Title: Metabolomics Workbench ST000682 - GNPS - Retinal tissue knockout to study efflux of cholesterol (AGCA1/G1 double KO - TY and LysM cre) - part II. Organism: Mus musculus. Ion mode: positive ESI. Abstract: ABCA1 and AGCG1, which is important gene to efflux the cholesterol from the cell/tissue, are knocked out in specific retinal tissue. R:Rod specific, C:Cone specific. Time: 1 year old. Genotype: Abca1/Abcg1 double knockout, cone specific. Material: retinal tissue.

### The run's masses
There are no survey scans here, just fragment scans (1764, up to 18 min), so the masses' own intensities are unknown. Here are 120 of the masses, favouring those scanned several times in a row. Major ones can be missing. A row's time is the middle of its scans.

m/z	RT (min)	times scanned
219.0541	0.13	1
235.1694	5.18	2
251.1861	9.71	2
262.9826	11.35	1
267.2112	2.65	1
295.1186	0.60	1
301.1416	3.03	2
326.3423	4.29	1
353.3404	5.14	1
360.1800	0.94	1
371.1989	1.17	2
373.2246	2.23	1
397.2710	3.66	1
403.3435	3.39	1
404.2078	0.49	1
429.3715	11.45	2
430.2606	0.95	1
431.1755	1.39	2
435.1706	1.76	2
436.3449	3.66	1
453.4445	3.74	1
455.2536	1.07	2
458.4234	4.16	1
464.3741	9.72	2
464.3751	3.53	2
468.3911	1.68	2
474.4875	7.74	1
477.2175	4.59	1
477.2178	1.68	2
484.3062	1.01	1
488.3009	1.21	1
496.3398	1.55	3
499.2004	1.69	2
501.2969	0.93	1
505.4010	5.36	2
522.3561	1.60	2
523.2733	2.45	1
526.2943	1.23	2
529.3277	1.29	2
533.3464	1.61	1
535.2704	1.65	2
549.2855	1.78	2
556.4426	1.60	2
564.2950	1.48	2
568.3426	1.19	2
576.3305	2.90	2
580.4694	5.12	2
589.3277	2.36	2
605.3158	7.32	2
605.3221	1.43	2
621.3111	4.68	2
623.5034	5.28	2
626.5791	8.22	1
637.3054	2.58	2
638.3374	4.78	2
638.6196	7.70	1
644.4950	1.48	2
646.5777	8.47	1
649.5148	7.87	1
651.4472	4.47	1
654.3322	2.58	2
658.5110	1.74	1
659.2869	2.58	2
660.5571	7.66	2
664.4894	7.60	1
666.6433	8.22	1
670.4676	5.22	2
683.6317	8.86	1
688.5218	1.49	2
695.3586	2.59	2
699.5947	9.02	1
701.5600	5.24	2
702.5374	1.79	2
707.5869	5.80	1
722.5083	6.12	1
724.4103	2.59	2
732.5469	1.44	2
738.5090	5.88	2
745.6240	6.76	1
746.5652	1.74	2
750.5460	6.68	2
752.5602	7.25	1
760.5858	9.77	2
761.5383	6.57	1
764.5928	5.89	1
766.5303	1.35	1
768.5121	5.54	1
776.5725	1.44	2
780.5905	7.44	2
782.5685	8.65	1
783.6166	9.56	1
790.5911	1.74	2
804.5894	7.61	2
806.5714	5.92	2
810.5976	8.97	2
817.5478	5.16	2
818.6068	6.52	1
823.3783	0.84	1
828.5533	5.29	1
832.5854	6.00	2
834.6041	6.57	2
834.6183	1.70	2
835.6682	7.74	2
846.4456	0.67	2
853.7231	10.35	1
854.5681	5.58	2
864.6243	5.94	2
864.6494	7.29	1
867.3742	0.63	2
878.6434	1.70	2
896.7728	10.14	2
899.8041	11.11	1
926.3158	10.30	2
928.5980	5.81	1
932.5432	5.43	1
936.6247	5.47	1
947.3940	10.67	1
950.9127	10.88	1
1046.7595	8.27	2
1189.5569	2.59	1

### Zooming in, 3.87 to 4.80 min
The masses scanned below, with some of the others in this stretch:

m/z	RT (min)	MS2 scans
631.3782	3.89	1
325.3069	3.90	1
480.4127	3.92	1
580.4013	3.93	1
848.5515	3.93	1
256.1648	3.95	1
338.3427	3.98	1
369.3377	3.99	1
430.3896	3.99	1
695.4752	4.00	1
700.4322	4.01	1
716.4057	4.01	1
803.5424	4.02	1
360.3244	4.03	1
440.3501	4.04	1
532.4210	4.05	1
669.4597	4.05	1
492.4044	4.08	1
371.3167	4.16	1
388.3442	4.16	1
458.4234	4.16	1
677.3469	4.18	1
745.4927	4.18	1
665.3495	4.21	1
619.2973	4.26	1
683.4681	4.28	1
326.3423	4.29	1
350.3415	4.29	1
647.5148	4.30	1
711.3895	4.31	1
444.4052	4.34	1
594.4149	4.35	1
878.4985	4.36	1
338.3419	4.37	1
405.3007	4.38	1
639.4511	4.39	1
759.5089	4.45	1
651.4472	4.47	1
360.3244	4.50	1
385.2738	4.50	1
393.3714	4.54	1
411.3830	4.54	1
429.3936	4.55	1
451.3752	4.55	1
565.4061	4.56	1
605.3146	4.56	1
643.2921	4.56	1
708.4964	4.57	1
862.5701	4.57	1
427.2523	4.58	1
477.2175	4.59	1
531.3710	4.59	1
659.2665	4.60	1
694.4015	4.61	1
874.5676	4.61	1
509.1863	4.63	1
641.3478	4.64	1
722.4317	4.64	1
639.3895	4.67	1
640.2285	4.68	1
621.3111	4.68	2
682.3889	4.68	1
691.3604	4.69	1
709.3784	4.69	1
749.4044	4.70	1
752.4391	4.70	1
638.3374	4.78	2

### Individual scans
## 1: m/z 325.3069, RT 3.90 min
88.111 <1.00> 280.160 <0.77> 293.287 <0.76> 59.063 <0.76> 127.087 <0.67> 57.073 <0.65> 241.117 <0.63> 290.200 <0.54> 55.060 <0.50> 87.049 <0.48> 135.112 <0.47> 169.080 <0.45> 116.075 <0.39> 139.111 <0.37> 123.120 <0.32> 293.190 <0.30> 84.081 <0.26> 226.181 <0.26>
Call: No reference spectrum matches. No confident formula. Low-mass fragments fit 84.081 C5H10N+.

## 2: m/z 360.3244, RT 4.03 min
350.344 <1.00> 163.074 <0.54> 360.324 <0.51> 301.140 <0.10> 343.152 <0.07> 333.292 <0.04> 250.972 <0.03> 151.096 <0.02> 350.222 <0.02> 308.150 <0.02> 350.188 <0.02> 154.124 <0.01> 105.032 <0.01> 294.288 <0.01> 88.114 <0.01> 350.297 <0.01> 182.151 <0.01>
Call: Best ion formula, uncertain: C22H43NNaO+. This scan alone may not settle the call. Much of the strong signal is not assigned to this ion.

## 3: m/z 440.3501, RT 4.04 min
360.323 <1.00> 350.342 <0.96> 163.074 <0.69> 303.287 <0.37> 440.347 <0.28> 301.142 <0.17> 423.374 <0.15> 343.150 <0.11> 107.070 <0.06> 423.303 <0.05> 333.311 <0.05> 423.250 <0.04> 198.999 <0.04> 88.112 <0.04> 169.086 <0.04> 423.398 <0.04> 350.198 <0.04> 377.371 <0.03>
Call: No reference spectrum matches. Tentative formulas, best first: C24H46N3O4+, score 0.16. Low-mass fragments fit 107.070 C4H11O3+.

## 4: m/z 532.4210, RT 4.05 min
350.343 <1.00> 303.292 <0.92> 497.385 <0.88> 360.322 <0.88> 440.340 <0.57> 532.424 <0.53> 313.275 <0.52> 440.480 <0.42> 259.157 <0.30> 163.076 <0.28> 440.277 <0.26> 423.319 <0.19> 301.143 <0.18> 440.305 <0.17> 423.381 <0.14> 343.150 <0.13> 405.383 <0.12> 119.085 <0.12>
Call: The ion is C29H58NO7+. Class: Glycerolipids. This scan alone may not settle the call.
Peaks:
m/z 532.424 C29H58NO7+ precursor
m/z 497.385 C29H53O6+ loss of H2O + NH3
m/z 423.381 C27H51O3+
m/z 350.343 C23H44NO+
m/z 313.275 C19H37O3+
m/z 259.157 C16H21NO2+•
m/z 163.076 C10H11O2+
m/z 119.085 C9H11+

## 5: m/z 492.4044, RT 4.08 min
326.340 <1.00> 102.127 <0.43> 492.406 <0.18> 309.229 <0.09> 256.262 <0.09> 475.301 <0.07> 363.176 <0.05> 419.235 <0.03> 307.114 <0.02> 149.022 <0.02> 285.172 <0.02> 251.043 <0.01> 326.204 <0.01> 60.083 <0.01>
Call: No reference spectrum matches. Tentative formulas, best first: C30H54NO4+, score 0.61. If right, neutral C30H53NO4, [M+H]+. Under C30H54NO4+: fragment formulas: 326.340 C21H44NO+, 256.262 C16H34NO+, 102.127 C6H16N+.

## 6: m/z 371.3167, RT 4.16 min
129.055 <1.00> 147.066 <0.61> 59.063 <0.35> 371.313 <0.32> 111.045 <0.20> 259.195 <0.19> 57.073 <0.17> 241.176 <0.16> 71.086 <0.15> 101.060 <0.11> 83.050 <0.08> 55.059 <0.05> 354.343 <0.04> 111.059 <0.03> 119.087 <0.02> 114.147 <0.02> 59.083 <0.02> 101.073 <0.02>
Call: [M+H]+ of C22H42O4; best candidate, uncertain: Di(2-ethylhexyl) adipate, CCCCC(CC)COC(=O)CCCCC(=O)OCC(CC)CCCC. Class: Fatty Acyls.
Peaks:
m/z 371.313 C22H43O4+ precursor
m/z 147.066 C6H11O4+
m/z 129.055 C6H9O3+
m/z 111.045 C6H7O2+
m/z 101.060 C5H9O2+
m/z 83.050 C5H7O+
m/z 71.086 C5H11+
Candidates for C22H42O4 [M+H]+, with the chance of each:
Di(2-ethylhexyl) adipate, CCCCC(CC)COC(=O)CCCCC(=O)OCC(CC)CCCC: 57%
Dioctyl adipate, CCCCCCCCOC(=O)CCCCC(=O)OCCCCCCCC: 12%
bis(6-methylheptyl) hexanedioate, CC(C)CCCCCOC(=O)CCCCC(=O)OCCCCCC(C)C: 4%
none of these: 27%

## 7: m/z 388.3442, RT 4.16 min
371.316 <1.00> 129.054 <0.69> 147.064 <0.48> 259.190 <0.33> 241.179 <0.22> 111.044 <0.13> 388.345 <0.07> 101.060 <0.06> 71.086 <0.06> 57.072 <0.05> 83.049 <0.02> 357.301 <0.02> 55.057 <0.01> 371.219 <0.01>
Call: Appears at about the same time as scan 6, and together they fit one molecule, C22H42O4, as [M+H]+ there and [M+NH4]+ here. [M+NH4]+ of C22H42O4, probably Di(2-ethylhexyl) adipate, CCCCC(CC)COC(=O)CCCCC(=O)OCC(CC)CCCC. Class: Fatty Acyls.
Peaks:
m/z 388.345 C22H46NO4+ precursor
m/z 371.316 C22H43O4+ loss of NH3
m/z 259.190 C14H27O4+ (*OC(=O)CCCCC(=O)OCC(CC)CCCC)
m/z 147.064 C6H11O4+
m/z 129.054 C6H9O3+
m/z 111.044 C6H7O2+
m/z 101.060 C5H9O2+
m/z 71.086 C5H11+
Candidates for C22H42O4 [M+NH4]+, with the chance of each:
Di(2-ethylhexyl) adipate, CCCCC(CC)COC(=O)CCCCC(=O)OCC(CC)CCCC: 85%
Dioctyl adipate, CCCCCCCCOC(=O)CCCCC(=O)OCCCCCCCC: 7%
none of these: 8%

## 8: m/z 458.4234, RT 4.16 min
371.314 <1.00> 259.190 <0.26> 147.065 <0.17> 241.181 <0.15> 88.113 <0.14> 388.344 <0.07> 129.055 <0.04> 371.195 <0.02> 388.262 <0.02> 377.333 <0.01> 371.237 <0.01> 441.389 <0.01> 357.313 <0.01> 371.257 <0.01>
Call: Likely formula C27H52O4 ([M+NH4]+, ion C27H56NO4+). Class: Fatty Acyls.
Peaks:
m/z 388.344 C22H46NO4+ loss of C5H10
m/z 371.314 C22H43O4+ loss of C5H13N
m/z 259.190 C14H27O4+
m/z 147.065 C6H11O4+
m/z 129.055 C6H9O3+
Candidates for C27H52O4 [M+NH4]+, with the chance of each:
1-O-hexadecyl 6-O-pentan-2-yl hexanedioate, CCCCCCCCCCCCCCCCOC(=O)CCCCC(=O)OC(C)CCC: 6%
1-O-hexadecyl 6-O-pentan-3-yl hexanedioate, CCCCCCCCCCCCCCCCOC(=O)CCCCC(=O)OC(CC)CC: 4%
none of these: 90%

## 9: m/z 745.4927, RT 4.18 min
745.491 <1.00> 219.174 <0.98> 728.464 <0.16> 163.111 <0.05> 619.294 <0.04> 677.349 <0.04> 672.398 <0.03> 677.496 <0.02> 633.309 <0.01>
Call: [M+NH4]+ of C44H61N3O6; best candidate, uncertain: CC(C)(C)c1cc(Cn2c(=O)n(Cc3cc(C(C)(C)C)c(O)c(C(C)(C)C)c3)c(=O)n(Cc3cc(C(C)(C)C)c(O)c(C(C)(C)C)c3)c2=O)ccc1O. Class: Benzene and substituted derivatives.
Peaks:
m/z 745.491 C44H65N4O6+ precursor
m/z 728.464 C44H62N3O6+ loss of NH3
m/z 219.174 C15H23O+
m/z 163.111 C11H15O+
Candidates for C44H61N3O6 [M+NH4]+, with the chance of each:
CC(C)(C)c1cc(Cn2c(=O)n(Cc3cc(C(C)(C)C)c(O)c(C(C)(C)C)c3)c(=O)n(Cc3cc(C(C)(C)C)c(O)c(C(C)(C)C)c3)c2=O)ccc1O: 67%
none of these: 33%

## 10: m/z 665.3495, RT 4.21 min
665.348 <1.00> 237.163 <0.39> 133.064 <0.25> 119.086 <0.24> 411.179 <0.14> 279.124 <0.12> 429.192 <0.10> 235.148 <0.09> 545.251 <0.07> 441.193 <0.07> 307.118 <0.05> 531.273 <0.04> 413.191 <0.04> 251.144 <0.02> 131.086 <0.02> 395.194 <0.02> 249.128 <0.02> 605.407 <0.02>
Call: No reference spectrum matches. Tentative formulas, best first: C42H49O7+, score 0.21. Low-mass fragments fit 131.086 C10H11+, 119.086 C9H11+.

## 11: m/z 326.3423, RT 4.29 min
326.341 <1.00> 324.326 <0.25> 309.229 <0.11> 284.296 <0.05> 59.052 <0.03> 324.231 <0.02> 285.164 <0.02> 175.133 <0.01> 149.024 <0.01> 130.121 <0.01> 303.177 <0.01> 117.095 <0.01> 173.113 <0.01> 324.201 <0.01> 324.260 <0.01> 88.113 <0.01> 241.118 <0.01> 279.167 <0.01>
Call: Best ion formula, uncertain: C21H44NO+.

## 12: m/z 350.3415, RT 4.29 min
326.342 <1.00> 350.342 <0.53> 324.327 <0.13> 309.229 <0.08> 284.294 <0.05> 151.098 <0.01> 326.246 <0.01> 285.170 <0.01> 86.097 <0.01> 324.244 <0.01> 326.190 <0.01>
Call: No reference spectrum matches. Tentative formulas, best first: C23H44NO+, score 0.86. If right, neutral C23H43NO, [M+H]+. Under C23H44NO+: assigned product ions: 324.327 C21H42NO+, 284.294 C18H38NO+.

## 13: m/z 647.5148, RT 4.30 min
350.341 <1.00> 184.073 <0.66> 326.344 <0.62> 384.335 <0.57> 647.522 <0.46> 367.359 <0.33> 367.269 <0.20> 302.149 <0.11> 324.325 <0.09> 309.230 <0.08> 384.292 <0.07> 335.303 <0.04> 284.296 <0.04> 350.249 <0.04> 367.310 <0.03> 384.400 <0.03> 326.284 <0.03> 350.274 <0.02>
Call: Lipid: SM 30:1;O2 (C35H71N2O6P, [M+H]+).
Peaks:
m/z 367.359 C24H47O2+
m/z 350.341 C23H44NO+
m/z 326.344 C21H44NO+
m/z 324.325 C21H42NO+
m/z 309.230 C14H34N2O3P+
m/z 184.073 C5H15NO4P+

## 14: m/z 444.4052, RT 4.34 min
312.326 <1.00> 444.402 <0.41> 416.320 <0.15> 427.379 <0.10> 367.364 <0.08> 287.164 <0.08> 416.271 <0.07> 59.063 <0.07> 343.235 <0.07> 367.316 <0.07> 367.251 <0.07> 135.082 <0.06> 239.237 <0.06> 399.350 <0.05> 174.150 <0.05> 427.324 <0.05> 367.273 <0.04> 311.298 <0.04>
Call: Best ion formula, uncertain: C26H54NO4+.
Peaks:
m/z 444.402 C26H54NO4+ precursor
m/z 427.379 C26H51O4+ loss of NH3
m/z 312.326 C20H42NO+
m/z 239.237 C16H31O+

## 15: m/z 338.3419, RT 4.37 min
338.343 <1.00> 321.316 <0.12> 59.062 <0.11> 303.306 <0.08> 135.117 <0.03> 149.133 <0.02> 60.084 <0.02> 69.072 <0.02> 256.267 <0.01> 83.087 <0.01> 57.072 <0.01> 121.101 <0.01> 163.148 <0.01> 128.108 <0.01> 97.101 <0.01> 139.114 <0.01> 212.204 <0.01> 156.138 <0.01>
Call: The ion is C22H44NO+.
Peaks:
m/z 338.343 C22H44NO+ precursor
m/z 321.316 C22H41O+ loss of NH3
m/z 303.306 C22H39+ loss of H2O + NH3
m/z 163.148 C12H19+
m/z 156.138 C9H18NO+
m/z 149.133 C11H17+
m/z 135.117 C10H15+
m/z 121.101 C9H13+
m/z 97.101 C7H13+

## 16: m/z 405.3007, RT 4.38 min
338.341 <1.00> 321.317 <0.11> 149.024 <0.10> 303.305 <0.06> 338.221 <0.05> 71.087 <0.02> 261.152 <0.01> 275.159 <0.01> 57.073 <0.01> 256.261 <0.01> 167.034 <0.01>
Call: The ion is C25H41O4+. This scan alone may not settle the call. Much of the strong signal is not assigned to this ion.

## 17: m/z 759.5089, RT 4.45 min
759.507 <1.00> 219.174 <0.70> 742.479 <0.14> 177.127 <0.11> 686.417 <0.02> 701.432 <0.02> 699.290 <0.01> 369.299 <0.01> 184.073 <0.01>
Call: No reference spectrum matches. Tentative formulas, best first: C50H67N2O4+, score 0.16. Mass differences fit NH3 to 742.479.

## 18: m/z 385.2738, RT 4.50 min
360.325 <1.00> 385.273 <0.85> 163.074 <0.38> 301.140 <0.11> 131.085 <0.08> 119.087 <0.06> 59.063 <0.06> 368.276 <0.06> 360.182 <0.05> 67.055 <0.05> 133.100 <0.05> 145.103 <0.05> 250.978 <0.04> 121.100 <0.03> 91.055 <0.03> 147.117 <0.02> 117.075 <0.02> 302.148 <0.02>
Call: Best ion formula, uncertain: C25H37O3+. This scan alone may not settle the call.

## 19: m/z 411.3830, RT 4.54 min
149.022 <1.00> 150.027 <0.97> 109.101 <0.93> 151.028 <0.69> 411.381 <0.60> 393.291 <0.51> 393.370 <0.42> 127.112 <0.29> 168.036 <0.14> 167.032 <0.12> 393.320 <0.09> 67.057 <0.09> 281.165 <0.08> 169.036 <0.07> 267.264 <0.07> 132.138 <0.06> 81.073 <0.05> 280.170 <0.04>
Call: Best ion formula, uncertain: C26H51O3+. This scan alone may not settle the call.

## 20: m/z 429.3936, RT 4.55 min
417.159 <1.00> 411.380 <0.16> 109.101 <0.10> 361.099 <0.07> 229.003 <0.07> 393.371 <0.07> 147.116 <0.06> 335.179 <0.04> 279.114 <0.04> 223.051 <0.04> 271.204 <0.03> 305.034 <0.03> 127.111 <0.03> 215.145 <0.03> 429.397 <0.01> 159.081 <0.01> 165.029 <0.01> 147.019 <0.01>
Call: Best ion formula, uncertain: C26H53O4+. Much of the strong signal is not assigned to this ion.

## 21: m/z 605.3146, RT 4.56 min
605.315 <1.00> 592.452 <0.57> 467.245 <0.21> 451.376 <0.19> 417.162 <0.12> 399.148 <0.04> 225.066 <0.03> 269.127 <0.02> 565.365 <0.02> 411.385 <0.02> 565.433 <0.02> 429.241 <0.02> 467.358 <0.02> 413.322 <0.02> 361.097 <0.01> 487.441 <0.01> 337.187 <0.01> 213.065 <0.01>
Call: Best ion formula, uncertain: C33H51O6P2+. This scan alone may not settle the call.

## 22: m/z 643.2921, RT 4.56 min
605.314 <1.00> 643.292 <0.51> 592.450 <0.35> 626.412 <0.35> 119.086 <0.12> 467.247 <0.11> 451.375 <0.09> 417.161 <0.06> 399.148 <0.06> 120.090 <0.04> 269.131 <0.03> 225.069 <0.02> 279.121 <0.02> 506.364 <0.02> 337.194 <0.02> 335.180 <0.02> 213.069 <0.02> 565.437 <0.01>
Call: Best ion formula, uncertain: C33H50NaO7P2+. This scan alone may not settle the call. Much of the strong signal is not assigned to this ion.

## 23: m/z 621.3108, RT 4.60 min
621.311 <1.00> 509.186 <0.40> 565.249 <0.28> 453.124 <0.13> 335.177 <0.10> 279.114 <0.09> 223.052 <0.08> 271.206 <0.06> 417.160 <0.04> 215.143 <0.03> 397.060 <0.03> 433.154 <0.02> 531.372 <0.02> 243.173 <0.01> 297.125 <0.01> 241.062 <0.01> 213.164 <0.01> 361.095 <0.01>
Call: Likely formula C33H50O7P2 ([M+H]+, ion C33H51O7P2+). Class: Benzene and substituted derivatives.
Peaks:
m/z 621.311 C33H51O7P2+ precursor
m/z 565.249 C29H43O7P2+ loss of C4H8
m/z 509.186 C25H35O7P2+
m/z 453.124 C21H27O7P2+
m/z 433.154 C19H31O7P2+
m/z 417.160 C19H31O6P2+
m/z 397.060 C17H19O7P2+
m/z 279.114 C15H20O3P+
m/z 271.206 C19H27O+
m/z 223.052 C11H12O3P+
m/z 215.143 C15H19O+

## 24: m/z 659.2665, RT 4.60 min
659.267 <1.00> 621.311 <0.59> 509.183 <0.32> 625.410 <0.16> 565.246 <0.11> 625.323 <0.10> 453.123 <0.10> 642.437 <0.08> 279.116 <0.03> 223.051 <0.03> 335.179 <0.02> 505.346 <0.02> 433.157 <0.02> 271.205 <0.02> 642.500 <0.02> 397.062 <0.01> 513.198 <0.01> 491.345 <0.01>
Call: Comes out with scan 23, and together they fit one molecule, C33H50O7P2, as [M+H]+ there and [M+K]+ here. That would make the ion C33H50KO7P2+.

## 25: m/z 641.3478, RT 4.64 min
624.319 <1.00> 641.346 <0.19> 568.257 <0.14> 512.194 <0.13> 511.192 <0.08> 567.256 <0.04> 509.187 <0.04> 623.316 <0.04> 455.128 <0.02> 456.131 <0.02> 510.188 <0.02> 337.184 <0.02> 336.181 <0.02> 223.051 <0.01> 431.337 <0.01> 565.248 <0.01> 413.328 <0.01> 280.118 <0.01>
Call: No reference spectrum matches. Tentative formulas, best first: C28H53N2O14+, score 0.13. Mass differences fit NH3 to 624.319.

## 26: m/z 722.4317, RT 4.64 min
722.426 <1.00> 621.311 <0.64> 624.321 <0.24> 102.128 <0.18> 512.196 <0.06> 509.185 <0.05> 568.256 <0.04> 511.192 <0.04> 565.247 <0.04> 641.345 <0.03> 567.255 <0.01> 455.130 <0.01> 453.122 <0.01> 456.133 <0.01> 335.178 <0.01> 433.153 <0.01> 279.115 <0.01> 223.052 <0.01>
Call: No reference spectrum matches. Tentative formulas, best first: C35H64NO14+, score 0.15. Low-mass fragments fit 102.128 C6H16N+.

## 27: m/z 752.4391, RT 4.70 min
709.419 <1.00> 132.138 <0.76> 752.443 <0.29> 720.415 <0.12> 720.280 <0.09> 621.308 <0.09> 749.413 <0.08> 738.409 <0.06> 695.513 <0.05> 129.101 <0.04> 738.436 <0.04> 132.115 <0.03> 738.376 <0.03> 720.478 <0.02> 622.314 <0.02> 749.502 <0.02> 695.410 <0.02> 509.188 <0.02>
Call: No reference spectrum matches. Tentative formulas, best first: C43H62NO10+, score 0.15. Mass differences fit CH4O to 720.415. Low-mass fragments fit 132.138 C7H18NO+.

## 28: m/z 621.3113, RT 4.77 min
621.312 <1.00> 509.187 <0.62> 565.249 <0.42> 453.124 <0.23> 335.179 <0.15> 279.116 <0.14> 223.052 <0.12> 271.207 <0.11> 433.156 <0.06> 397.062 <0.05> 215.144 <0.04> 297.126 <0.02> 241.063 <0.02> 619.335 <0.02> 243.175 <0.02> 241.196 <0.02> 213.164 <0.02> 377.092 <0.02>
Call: Likely formula C33H50O7P2 ([M+H]+, ion C33H51O7P2+). Class: Benzene and substituted derivatives.
Peaks:
m/z 621.312 C33H51O7P2+ precursor
m/z 565.249 C29H43O7P2+ loss of C4H8
m/z 509.187 C25H35O7P2+
m/z 453.124 C21H27O7P2+
m/z 433.156 C19H31O7P2+
m/z 397.062 C17H19O7P2+
m/z 271.207 C19H27O+
m/z 223.052 C11H12O3P+
m/z 215.144 C15H19O+

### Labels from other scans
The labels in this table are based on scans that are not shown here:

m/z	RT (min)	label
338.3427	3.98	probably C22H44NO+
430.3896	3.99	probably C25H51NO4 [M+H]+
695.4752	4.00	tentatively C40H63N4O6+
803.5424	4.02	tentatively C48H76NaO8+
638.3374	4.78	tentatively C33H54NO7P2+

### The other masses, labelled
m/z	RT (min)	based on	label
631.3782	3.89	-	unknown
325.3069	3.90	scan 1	unknown
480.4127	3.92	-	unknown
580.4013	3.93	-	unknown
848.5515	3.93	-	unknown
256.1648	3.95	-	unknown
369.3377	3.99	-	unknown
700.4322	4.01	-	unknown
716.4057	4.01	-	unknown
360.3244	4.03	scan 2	tentatively C22H43NNaO+ (the spectrum may be mixed)
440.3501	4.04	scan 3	unknown
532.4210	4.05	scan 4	probably C29H58NO7+
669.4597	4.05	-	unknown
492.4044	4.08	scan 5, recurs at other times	unknown (perhaps background, or a peak's tail)
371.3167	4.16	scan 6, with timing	probably [M+H]+ of the molecule that gives 388.3442 (likely Di(2-ethylhexyl) adipate), usually a lab contaminant
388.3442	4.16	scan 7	likely Di(2-ethylhexyl) adipate, C22H42O4 [M+NH4]+, usually a lab contaminant
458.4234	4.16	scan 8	probably C27H52O4 [M+NH4]+
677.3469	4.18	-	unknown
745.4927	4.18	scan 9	tentatively CC(C)(C)c1cc(Cn2c(=O)n(Cc3cc(C(C)(C)C)c(O)c(C(C)(C)C)c3)c(=O)n(Cc3cc(C(C)(C)C)c(O)c(C(C)(C)C)c3)c2=O)ccc1O, C44H61N3O6 [M+NH4]+, usually a lab contaminant
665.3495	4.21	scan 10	unknown
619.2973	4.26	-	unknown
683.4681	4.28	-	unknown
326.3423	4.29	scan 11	tentatively C21H44NO+
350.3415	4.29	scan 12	unknown
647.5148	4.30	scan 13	SM 30:1;O2, C35H71N2O6P [M+H]+
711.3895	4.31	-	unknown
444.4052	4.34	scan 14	tentatively C26H54NO4+
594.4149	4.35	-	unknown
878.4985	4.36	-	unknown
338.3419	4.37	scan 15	C22H44NO+
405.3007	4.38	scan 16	probably C25H41O4+ (the spectrum may be mixed)
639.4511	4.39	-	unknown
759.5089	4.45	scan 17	unknown
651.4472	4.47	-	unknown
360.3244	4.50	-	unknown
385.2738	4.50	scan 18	tentatively C25H37O3+
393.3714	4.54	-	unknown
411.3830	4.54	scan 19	tentatively C26H51O3+
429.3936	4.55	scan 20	tentatively C26H53O4+ (the spectrum may be mixed)
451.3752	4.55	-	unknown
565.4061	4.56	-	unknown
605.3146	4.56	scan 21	tentatively C33H51O6P2+
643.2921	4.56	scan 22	tentatively C33H50NaO7P2+ (the spectrum may be mixed)
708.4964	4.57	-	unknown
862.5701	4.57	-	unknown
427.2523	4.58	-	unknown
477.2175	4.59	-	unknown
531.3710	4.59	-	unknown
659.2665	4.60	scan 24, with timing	probably [M+K]+ of the molecule that gives 621.3111 (C33H50O7P2)
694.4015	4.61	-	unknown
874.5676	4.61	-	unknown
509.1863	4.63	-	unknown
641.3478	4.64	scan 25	unknown
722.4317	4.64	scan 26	unknown
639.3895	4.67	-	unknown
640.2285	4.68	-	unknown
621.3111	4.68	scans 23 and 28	probably C33H50O7P2 [M+H]+
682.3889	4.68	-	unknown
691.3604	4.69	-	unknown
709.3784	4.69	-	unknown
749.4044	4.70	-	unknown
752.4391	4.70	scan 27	unknown

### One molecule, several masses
- At 4.16 min, 2 masses probably come from one molecule, likely Di(2-ethylhexyl) adipate (C22H42O4), usually a lab contaminant: 388.3442 [M+NH4]+ and 371.3167 [M+H]+.
- At 4.68 min, 2 masses probably come from one molecule, C33H50O7P2: 621.3111 [M+H]+ and 659.2665 [M+K]+.